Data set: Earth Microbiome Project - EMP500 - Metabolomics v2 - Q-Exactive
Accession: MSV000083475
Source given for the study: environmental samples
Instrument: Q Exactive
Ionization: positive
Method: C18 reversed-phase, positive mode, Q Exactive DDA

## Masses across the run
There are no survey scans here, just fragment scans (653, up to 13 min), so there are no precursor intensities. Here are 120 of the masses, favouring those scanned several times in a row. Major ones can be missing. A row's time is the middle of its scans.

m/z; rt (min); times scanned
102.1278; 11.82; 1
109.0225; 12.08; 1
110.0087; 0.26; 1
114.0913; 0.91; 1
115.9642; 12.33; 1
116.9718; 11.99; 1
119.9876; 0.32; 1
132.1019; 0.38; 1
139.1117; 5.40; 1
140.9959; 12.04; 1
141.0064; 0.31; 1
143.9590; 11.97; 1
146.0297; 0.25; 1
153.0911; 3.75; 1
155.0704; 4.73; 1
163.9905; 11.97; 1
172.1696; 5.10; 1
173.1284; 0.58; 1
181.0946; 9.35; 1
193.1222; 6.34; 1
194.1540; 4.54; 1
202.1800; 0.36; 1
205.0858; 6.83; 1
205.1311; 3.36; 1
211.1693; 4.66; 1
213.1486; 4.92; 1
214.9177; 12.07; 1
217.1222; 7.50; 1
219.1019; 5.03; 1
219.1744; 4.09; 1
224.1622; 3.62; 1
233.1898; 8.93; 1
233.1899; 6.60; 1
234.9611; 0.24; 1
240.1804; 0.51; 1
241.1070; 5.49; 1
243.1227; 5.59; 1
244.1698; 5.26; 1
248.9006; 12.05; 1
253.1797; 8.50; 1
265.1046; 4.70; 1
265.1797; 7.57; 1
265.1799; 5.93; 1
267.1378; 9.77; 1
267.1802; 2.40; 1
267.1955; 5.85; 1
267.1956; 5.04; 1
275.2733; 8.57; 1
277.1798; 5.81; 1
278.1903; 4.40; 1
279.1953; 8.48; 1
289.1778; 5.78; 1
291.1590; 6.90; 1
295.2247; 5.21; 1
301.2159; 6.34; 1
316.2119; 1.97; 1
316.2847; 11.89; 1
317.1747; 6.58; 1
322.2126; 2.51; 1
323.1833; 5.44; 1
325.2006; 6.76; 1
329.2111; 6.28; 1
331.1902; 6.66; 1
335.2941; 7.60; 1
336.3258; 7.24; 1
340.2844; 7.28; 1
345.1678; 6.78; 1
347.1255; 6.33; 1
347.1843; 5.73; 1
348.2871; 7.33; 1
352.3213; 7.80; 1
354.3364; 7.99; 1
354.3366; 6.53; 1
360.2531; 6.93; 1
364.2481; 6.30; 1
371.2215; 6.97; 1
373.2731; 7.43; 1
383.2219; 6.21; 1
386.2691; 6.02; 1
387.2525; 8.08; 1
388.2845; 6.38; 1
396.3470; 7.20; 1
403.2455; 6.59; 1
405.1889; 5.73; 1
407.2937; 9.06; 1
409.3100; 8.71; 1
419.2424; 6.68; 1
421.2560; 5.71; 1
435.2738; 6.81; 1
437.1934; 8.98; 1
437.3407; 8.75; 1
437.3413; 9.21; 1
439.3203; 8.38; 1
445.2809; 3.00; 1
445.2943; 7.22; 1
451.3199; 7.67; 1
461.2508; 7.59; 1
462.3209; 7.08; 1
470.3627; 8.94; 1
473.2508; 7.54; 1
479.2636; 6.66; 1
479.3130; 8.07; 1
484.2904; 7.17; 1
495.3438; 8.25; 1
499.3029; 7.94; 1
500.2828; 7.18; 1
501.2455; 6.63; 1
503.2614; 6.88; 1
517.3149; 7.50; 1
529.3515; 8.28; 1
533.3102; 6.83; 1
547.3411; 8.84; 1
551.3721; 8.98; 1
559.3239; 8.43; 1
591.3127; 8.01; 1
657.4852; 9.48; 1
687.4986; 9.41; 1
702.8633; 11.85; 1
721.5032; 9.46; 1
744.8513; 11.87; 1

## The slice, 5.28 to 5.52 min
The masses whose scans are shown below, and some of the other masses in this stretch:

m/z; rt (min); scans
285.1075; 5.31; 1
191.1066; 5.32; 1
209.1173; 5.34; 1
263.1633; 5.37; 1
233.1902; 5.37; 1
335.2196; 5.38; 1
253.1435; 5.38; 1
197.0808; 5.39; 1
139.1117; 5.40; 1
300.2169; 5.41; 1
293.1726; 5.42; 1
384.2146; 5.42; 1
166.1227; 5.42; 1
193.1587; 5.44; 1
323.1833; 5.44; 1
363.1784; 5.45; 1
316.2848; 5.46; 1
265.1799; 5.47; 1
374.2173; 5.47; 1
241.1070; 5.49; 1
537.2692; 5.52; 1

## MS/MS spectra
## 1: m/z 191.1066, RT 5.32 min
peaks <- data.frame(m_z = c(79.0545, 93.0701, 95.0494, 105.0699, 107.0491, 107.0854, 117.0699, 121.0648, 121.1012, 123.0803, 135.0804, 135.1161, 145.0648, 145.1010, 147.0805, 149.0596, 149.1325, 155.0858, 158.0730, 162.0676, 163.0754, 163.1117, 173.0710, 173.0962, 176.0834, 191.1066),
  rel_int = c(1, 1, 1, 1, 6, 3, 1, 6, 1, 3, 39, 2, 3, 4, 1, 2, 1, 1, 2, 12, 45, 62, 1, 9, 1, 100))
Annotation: The ion is C12H15O2+.
Annotated peaks:
191.1066 = C12H15O2+ precursor
173.0962 = C12H13O+ (H2O lost)
163.1117 = C11H15O+ (CO lost)
163.0754 = C10H11O2+ (C2H4 lost)
162.0676 = C10H10O2+•
145.1010 = C11H13+ (CH2O2 lost)
145.0648 = C10H9O+ (C2H6O lost)
135.0804 = C9H11O+ (C3H4O lost)
123.0803 = C8H11O+ (C4H4O lost)
121.0648 = C8H9O+ (C4H6O lost)
107.0854 = C8H11+ (C4H4O2 lost)
107.0491 = C7H7O+ (C5H8O lost)

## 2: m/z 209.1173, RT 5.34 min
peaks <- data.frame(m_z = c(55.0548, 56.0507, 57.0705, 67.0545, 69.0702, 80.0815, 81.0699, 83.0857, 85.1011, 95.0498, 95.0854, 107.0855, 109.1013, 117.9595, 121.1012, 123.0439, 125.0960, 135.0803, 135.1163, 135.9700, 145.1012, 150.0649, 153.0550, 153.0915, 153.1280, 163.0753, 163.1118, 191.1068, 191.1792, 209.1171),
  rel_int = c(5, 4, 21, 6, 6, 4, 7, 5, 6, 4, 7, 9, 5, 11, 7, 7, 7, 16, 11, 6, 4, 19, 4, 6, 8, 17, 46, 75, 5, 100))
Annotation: Likely formula C12H16O3 ([M+H]+, ion C12H17O3+).
Annotated peaks:
209.1171 = C12H17O3+ precursor
191.1068 = C12H15O2+ (H2O lost)
163.1118 = C11H15O+ (CH2O2 lost)
163.0753 = C10H11O2+ (C2H6O lost)
153.1280 = C10H17O+ (C2O2 lost)
153.0915 = C9H13O2+ (C3H4O lost)
153.0550 = C8H9O3+ (C4H8 lost)
145.1012 = C11H13+ (CH2O2 + H2O lost)
135.1163 = C10H15+ (C2H2O3 lost)
135.0803 = C9H11O+ (C3H6O2 lost)
125.0960 = C8H13O+ (C4H4O2 lost)
123.0439 = C7H7O2+ (C5H10O lost)
121.1012 = C9H13+ (C3H4O3 lost)
109.1013 = C8H13+
107.0855 = C8H11+
95.0854 = C7H11+
95.0498 = C6H7O+
85.1011 = C6H13+
83.0857 = C6H11+
81.0699 = C6H9+
69.0702 = C5H9+
67.0545 = C5H7+
57.0705 = C4H9+
55.0548 = C4H7+

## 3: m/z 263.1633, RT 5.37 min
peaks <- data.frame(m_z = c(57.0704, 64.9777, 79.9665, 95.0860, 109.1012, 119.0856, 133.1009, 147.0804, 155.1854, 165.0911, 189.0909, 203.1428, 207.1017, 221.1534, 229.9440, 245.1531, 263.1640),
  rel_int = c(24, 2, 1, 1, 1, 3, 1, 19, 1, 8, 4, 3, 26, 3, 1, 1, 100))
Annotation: Likely formula C16H22O3 ([M+H]+, ion C16H23O3+).
Annotated peaks:
263.1640 = C16H23O3+ precursor
245.1531 = C16H21O2+ (H2O lost)
221.1534 = C14H21O2+ (C2H2O lost)
207.1017 = C12H15O3+ (C4H8 lost)
203.1428 = C14H19O+ (C2H4O2 lost)
189.0909 = C12H13O2+ (C4H10O lost)
165.0911 = C10H13O2+ (C6H10O lost)
147.0804 = C10H11O+
133.1009 = C10H13+
119.0856 = C9H11+
57.0704 = C4H9+

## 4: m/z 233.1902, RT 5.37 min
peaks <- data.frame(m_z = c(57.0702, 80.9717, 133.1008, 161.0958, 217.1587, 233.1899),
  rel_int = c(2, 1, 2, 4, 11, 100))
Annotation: Likely formula C16H24O ([M+H]+, ion C16H25O+).
Annotated peaks:
233.1899 = C16H25O+ precursor
217.1587 = C15H21O+ (CH4 lost)
161.0958 = C11H13O+ (C5H12 lost)
133.1008 = C10H13+
57.0702 = C4H9+

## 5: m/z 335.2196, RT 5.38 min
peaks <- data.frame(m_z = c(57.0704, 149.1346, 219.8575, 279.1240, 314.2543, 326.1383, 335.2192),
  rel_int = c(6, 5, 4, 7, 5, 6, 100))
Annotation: Best ion formula, uncertain: C18H32NaO4+. This scan alone may not settle the call.

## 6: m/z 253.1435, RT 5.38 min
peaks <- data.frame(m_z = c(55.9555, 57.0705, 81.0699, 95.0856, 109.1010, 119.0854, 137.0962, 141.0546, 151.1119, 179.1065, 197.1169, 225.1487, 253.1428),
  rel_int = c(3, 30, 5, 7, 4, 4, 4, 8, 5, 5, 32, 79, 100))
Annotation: The ion is C14H21O4+.
Annotated peaks:
253.1428 = C14H21O4+ precursor
225.1487 = C13H21O3+ (CO lost)
197.1169 = C11H17O3+ (C3H4O lost)
179.1065 = C11H15O2+ (C3H6O2 lost)
151.1119 = C10H15O+
141.0546 = C7H9O3+
137.0962 = C9H13O+
119.0854 = C9H11+
109.1010 = C8H13+
95.0856 = C7H11+
81.0699 = C6H9+
57.0705 = C4H9+

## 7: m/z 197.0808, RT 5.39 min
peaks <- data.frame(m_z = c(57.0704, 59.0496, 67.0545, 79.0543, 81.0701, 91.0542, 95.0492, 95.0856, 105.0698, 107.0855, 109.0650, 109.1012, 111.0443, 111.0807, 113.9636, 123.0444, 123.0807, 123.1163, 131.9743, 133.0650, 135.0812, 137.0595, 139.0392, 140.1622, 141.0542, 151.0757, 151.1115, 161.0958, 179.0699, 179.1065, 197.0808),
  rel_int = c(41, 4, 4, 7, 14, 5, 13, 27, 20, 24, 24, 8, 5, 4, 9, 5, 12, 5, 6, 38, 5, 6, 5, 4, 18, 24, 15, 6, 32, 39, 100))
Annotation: Likely Cantharidin, CC12C(=O)OC(=O)C1(C)C1CCC2O1 (C10H12O4, [M+H]+).
Annotated peaks:
197.0808 = C10H13O4+ precursor
179.0699 = C10H11O3+ (H2O lost)
151.0757 = C9H11O2+ (CH2O2 lost)
141.0542 = C7H9O3+ (C3H4O lost)
139.0392 = C7H7O3+ (C3H6O lost)
137.0595 = C8H9O2+ (C2H4O2 lost)
135.0812 = C9H11O+ (CH2O3 lost)
133.0650 = C9H9O+ (CH2O2 + H2O lost)
123.0807 = C8H11O+ (C2H2O3 lost)
123.0444 = C7H7O2+ (C3H6O2 lost)
111.0807 = C7H11O+ (C3H2O3 lost)
111.0443 = C6H7O2+ (C4H6O2 lost)
109.1012 = C8H13+ (C2O4 lost)
109.0650 = C7H9O+ (C3H4O3 lost)
107.0855 = C8H11+ (C2H2O4 lost)
105.0698 = C8H9+ (C2H4O4 lost)
95.0856 = C7H11+
95.0492 = C6H7O+
91.0542 = C7H7+
81.0701 = C6H9+
79.0543 = C6H7+
67.0545 = C5H7+
59.0496 = C3H7O+
57.0704 = C4H9+
Structure candidates for C10H12O4 [M+H]+, most likely first:
77% Cantharidin, CC12C(=O)OC(=O)C1(C)C1CCC2O1
6% 1,6-dimethyl-4,10-dioxatricyclo[5.2.1.02,6]decane-3,5-dione, CC12CCC(O1)C1(C)C(=O)OC(=O)C21
17% something else

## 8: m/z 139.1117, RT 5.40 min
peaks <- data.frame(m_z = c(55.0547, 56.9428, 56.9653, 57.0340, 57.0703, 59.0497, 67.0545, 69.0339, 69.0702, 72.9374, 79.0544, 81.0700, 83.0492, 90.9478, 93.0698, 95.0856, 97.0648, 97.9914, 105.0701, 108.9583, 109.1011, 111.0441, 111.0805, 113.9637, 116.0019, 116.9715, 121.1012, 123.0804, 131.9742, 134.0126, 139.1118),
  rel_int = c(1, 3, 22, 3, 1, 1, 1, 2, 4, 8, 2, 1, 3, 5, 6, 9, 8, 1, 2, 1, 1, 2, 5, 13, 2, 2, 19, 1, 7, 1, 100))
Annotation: The ion is C9H15O+.

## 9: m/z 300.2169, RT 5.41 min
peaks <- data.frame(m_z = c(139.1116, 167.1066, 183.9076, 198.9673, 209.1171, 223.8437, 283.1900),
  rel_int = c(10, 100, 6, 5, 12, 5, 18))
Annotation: The ion is C16H30NO4+.
Annotated peaks:
283.1900 = C16H27O4+ (NH3 lost)
167.1066 = C10H15O2+
139.1116 = C9H15O+

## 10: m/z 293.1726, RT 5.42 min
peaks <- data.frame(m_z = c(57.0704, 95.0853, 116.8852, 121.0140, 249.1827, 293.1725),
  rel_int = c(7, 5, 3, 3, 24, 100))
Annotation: Likely formula C15H26O4 ([M+Na]+, ion C15H26NaO4+). This scan alone may not settle the call.
Annotated peaks:
293.1725 = C15H26NaO4+ precursor
249.1827 = C14H26NaO2+ (CO2 lost)
95.0853 = C7H11+
57.0704 = C4H9+
Structure candidates for C15H26O4 [M+Na]+, most likely first:
26% Ethylene brassylate, O=C1CCCCCCCCCCCC(=O)OCCO1
74% something else

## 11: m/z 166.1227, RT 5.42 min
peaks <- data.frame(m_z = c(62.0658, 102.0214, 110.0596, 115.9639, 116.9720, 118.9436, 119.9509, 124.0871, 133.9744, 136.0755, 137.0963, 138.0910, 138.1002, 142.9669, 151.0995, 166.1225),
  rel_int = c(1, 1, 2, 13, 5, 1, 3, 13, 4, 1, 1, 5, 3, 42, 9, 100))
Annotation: Best ion formula, uncertain: C10H16NO+.

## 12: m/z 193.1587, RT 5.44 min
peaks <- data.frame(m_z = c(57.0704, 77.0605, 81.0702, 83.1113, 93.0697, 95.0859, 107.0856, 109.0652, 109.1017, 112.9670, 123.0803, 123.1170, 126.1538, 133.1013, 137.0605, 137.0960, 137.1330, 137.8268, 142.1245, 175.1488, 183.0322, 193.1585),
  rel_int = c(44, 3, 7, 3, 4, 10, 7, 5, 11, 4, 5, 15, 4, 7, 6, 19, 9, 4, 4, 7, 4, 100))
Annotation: The ion is C13H21O+. Class: Prenol lipids.
Annotated peaks:
193.1585 = C13H21O+ precursor
175.1488 = C13H19+ (H2O lost)
137.1330 = C10H17+ (C3H4O lost)
137.0960 = C9H13O+ (C4H8 lost)
133.1013 = C10H13+ (C3H8O lost)
123.1170 = C9H15+ (C4H6O lost)
123.0803 = C8H11O+ (C5H10 lost)
109.1017 = C8H13+ (C5H8O lost)
109.0652 = C7H9O+ (C6H12 lost)
107.0856 = C8H11+ (C5H10O lost)
95.0859 = C7H11+ (C6H10O lost)
93.0697 = C7H9+
81.0702 = C6H9+
57.0704 = C4H9+
Structure candidates, most likely first:
16% 1,5-Dimethyl-1-vinylhex-4-enyl propionate, C=CC(C)(CCC=C(C)C)OC(=O)CC as [M+H-H2O]+
5% 2-methyl-3-(2,6,6-trimethylcyclohex-2-en-1-yl)prop-2-enal, CC(C=O)=CC1C(C)=CCCC1(C)C as [M+H]+
79% something else

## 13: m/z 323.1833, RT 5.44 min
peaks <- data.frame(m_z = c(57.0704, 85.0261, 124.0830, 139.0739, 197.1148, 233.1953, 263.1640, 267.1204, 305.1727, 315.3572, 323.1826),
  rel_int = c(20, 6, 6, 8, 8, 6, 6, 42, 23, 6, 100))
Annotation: Losses from the precursor: H2O to 305.1727, C4H8 to 267.1204.

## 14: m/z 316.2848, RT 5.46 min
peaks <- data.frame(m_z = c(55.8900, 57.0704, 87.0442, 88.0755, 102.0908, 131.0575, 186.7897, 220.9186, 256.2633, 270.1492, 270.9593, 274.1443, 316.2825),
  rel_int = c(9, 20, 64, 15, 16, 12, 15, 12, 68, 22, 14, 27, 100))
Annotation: Likely formula C18H37NO3 ([M+H]+, ion C18H38NO3+).
Annotated peaks:
316.2825 = C18H38NO3+ precursor
256.2633 = C16H34NO+ (C2H4O2 lost)
102.0908 = C5H12NO+
88.0755 = C4H10NO+
87.0442 = C4H7O2+
57.0704 = C4H9+
Structure candidates for C18H37NO3 [M+H]+, most likely first:
33% 2-[dodecyl(2-hydroxyethyl)amino]ethyl acetate, CCCCCCCCCCCCN(CCO)CCOC(C)=O
67% something else

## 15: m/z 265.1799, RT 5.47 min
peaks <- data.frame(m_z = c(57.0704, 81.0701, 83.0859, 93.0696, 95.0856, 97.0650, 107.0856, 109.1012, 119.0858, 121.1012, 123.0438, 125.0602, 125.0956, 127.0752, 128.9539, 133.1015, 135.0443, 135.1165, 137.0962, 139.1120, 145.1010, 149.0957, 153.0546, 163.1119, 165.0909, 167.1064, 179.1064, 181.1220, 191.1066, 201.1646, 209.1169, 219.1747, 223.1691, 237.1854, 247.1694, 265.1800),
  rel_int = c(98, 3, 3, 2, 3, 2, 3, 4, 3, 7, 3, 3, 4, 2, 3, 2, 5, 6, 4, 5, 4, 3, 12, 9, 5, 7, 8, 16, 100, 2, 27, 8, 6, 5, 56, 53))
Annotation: Likely formula C16H24O3 ([M+H]+, ion C16H25O3+).
Annotated peaks:
265.1800 = C16H25O3+ precursor
247.1694 = C16H23O2+ (H2O lost)
237.1854 = C15H25O2+ (CO lost)
223.1691 = C14H23O2+ (C2H2O lost)
219.1747 = C15H23O+ (CH2O2 lost)
209.1169 = C12H17O3+ (C4H8 lost)
191.1066 = C12H15O2+ (C4H10O lost)
181.1220 = C11H17O2+ (C5H8O lost)
179.1064 = C11H15O2+ (C5H10O lost)
167.1064 = C10H15O2+ (C6H10O lost)
165.0909 = C10H13O2+
163.1119 = C11H15O+
153.0546 = C8H9O3+
139.1120 = C9H15O+
137.0962 = C9H13O+
135.1165 = C10H15+
135.0443 = C8H7O2+
125.0956 = C8H13O+
121.1012 = C9H13+
109.1012 = C8H13+
57.0704 = C4H9+

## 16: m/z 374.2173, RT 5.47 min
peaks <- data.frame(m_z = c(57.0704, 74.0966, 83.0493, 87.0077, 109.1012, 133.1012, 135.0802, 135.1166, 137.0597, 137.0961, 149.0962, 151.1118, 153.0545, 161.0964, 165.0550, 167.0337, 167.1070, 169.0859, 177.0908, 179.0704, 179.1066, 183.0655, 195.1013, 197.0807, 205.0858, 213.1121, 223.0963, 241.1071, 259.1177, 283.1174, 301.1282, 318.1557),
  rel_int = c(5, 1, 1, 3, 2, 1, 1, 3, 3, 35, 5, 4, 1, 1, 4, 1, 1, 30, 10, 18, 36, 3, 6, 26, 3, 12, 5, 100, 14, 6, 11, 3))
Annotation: Likely formula C18H28O7 ([M+NH4]+, ion C18H32NO7+).
Annotated peaks:
301.1282 = C14H21O7+ (C4H11N lost)
259.1177 = C12H19O6+
241.1071 = C12H17O5+
213.1121 = C11H17O4+
197.0807 = C10H13O4+
195.1013 = C11H15O3+
179.1066 = C11H15O2+
179.0704 = C10H11O3+
177.0908 = C11H13O2+
169.0859 = C9H13O3+
151.1118 = C10H15O+
149.0962 = C10H13O+
137.0961 = C9H13O+
57.0704 = C4H9+

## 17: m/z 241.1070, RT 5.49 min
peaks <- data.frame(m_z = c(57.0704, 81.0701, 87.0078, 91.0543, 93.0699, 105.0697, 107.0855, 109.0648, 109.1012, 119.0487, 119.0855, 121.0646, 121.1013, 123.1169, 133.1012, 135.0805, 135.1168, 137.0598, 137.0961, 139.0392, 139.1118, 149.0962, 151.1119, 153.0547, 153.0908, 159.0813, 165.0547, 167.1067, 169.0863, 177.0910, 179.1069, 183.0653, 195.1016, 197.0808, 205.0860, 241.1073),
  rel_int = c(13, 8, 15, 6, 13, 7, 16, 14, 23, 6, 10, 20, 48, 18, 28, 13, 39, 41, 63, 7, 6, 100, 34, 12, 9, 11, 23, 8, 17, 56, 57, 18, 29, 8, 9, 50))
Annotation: The ion is C12H17O5+.
Annotated peaks:
241.1073 = C12H17O5+ precursor
205.0860 = C12H13O3+ (2 H2O lost)
197.0808 = C10H13O4+ (C2H4O lost)
195.1016 = C11H15O3+ (CH2O2 lost)
183.0653 = C9H11O4+ (C3H6O lost)
179.1069 = C11H15O2+ (CH2O3 lost)
177.0910 = C11H13O2+ (CH2O2 + H2O lost)
169.0863 = C9H13O3+ (C3H4O2 lost)
167.1067 = C10H15O2+ (C2H2O3 lost)
165.0547 = C9H9O3+ (C3H8O2 lost)
159.0813 = C11H11O+
153.0908 = C9H13O2+ (C3H4O3 lost)
153.0547 = C8H9O3+ (C4H8O2 lost)
151.1119 = C10H15O+ (C2H2O4 lost)
149.0962 = C10H13O+ (C2H4O4 lost)
139.1118 = C9H15O+
139.0392 = C7H7O3+
137.0961 = C9H13O+
137.0598 = C8H9O2+
135.1168 = C10H15+
135.0805 = C9H11O+
133.1012 = C10H13+
123.1169 = C9H15+
121.1013 = C9H13+
121.0646 = C8H9O+
119.0855 = C9H11+
119.0487 = C8H7O+
109.1012 = C8H13+
109.0648 = C7H9O+
107.0855 = C8H11+
105.0697 = C8H9+
93.0699 = C7H9+
91.0543 = C7H7+
87.0078 = C3H3O3+
81.0701 = C6H9+
57.0704 = C4H9+

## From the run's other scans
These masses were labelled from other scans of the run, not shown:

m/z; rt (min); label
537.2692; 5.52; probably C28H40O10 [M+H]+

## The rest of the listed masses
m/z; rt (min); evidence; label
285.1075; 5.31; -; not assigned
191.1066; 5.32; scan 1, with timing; probably [M+H-H2O]+ of the molecule that gives 209.1173 (C12H16O3)
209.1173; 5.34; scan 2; probably C12H16O3 [M+H]+
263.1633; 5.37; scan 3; probably C16H22O3 [M+H]+
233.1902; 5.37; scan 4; probably C16H24O [M+H]+
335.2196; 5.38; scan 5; tentatively C18H32NaO4+
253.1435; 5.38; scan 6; C14H21O4+
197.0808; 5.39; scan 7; likely Cantharidin, C10H12O4 [M+H]+
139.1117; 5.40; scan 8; probably C9H15O+
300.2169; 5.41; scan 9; C16H30NO4+
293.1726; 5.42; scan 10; probably C15H26O4 [M+Na]+
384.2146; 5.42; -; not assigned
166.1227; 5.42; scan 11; tentatively C10H16NO+
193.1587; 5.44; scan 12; C13H21O+
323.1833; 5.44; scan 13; not assigned
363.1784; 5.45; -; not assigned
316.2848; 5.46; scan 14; probably C18H37NO3 [M+H]+
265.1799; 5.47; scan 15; probably C16H24O3 [M+H]+
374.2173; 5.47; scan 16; probably C18H28O7 [M+NH4]+
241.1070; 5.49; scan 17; C12H17O5+

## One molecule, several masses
- At 5.34 min, 2 masses probably come from one molecule, C12H16O3: 209.1173 [M+H]+ and 191.1066 [M+H-H2O]+.